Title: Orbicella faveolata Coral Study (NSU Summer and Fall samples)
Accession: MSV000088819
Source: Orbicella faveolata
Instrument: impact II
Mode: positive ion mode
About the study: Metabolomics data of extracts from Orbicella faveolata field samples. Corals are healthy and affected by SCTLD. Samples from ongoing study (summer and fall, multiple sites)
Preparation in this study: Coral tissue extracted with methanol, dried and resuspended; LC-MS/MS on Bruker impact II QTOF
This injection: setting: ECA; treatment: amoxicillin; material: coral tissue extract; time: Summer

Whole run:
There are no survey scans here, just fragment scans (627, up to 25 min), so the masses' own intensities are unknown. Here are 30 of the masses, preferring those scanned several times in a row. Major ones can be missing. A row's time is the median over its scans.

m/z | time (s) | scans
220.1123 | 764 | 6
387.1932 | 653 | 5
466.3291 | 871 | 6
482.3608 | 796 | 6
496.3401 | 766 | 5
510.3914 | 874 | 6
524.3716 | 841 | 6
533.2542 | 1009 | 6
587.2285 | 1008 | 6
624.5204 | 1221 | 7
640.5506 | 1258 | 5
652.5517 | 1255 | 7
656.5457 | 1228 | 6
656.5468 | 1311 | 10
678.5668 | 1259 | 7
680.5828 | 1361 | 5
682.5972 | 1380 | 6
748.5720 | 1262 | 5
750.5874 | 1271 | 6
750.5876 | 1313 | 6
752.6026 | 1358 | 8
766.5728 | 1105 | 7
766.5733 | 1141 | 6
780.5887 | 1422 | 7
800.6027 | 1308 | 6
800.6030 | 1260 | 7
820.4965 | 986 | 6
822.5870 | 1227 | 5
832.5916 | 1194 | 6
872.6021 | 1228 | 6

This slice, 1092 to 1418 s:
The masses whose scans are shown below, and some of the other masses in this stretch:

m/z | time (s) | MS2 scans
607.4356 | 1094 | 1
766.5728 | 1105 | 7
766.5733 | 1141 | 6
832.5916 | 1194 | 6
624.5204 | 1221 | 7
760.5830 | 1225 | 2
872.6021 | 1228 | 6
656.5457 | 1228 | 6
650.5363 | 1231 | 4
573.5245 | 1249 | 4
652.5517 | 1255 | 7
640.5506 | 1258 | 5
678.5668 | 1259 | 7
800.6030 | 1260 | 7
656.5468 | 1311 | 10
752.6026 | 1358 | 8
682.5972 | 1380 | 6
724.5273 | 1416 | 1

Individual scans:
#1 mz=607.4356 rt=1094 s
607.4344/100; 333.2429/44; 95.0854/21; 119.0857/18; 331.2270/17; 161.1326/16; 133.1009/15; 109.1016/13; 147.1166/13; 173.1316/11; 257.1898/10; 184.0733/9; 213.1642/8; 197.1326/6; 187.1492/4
Tentative composition C39H59O5+.
Annotated peaks: 607.4344 C39H59O5+ precursor; 333.2429 C21H33O3+; 331.2270 C21H31O3+; 257.1898 C18H25O+; 213.1642 C16H21+; 197.1326 C15H17+; 187.1492 C14H19+; 161.1326 C12H17+; 147.1166 C11H15+; 133.1009 C10H13+; 119.0857 C9H11+; 109.1016 C8H13+; 95.0854 C7H11+

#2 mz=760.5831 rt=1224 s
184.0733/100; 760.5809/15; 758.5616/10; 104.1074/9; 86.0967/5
PC 34:1, C42H82NO8P, [M+H]+; phosphatidylcholine by its class-specific fragments. Sum composition; the individual chains are not resolved.
Annotated peaks: 760.5809 C42H83NO8P+ precursor; 104.1074 C5H14NO+; 86.0967 C5H12N+

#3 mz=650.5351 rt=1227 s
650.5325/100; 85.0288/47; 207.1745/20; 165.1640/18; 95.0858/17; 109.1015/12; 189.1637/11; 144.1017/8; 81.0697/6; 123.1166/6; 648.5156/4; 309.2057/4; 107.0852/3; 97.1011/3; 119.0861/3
The ion is best explained as C39H72NO6+.
Annotated peaks: 650.5325 C39H72NO6+ precursor; 309.2057 C18H29O4+; 207.1745 C14H23O+; 189.1637 C14H21+; 165.1640 C12H21+; 123.1166 C9H15+; 119.0861 C9H11+; 109.1015 C8H13+; 107.0852 C8H11+; 97.1011 C7H13+; 95.0858 C7H11+; 85.0288 C4H5O2+; 81.0697 C6H9+

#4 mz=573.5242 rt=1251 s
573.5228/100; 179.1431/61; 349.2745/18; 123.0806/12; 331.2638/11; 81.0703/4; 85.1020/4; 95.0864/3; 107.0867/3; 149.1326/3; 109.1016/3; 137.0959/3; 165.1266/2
Formula C38H68O3 ([M+H]+), rings plus double bonds: 5. No structure assigned.
Annotated peaks: 573.5228 C38H69O3+ precursor; 349.2745 C22H37O3+; 331.2638 C22H35O2+; 179.1431 C12H19O+; 149.1326 C11H17+; 137.0959 C9H13O+; 123.0806 C8H11O+; 109.1016 C8H13+; 95.0864 C7H11+; 85.1020 C6H13+; 81.0703 C6H9+

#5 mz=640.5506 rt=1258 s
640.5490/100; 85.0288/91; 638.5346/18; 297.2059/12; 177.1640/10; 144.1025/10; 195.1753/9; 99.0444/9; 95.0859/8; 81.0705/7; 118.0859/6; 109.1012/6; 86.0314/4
Level 4: C38H74NO6+.
Annotated peaks: 640.5490 C38H74NO6+ precursor; 297.2059 C17H29O4+; 195.1753 C13H23O+; 177.1640 C13H21+; 109.1012 C8H13+; 99.0444 C5H7O2+; 95.0859 C7H11+; 85.0288 C4H5O2+; 81.0705 C6H9+

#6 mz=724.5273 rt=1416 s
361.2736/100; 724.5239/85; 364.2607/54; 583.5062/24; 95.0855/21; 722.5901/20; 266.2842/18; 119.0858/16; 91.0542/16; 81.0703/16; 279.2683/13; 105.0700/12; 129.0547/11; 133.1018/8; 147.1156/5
Level 3: C41H74NO7P | [M+H]+ | PE O-36:5 or isomer.
Annotated peaks: 724.5239 C41H75NO7P+ precursor; 364.2607 C18H39NO4P+; 361.2736 C23H37O3+; 279.2683 C19H35O+; 266.2842 C18H36N+; 133.1018 C10H13+; 129.0547 C6H9O3+; 119.0858 C9H11+; 105.0700 C8H9+; 95.0855 C7H11+; 91.0542 C7H7+; 81.0703 C6H9+

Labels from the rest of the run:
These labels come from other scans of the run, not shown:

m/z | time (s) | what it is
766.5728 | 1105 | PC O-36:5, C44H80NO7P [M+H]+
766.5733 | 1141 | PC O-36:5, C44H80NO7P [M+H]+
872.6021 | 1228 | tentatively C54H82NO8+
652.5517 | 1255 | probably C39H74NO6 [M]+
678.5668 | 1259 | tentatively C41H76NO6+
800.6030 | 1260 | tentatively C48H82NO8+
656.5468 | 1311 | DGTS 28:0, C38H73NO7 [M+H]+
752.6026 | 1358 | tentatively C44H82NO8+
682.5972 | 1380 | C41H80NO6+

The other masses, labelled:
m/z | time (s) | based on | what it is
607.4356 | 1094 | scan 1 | tentatively C39H59O5+
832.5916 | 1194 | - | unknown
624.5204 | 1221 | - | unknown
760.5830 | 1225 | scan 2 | PC 34:1, C42H82NO8P [M+H]+
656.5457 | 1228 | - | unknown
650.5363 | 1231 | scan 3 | C39H72NO6+
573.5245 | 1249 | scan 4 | probably C38H68O3 [M+H]+
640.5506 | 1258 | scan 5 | C38H74NO6+
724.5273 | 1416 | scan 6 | tentatively PE O-36:5 or an isomer, C41H74NO7P [M+H]+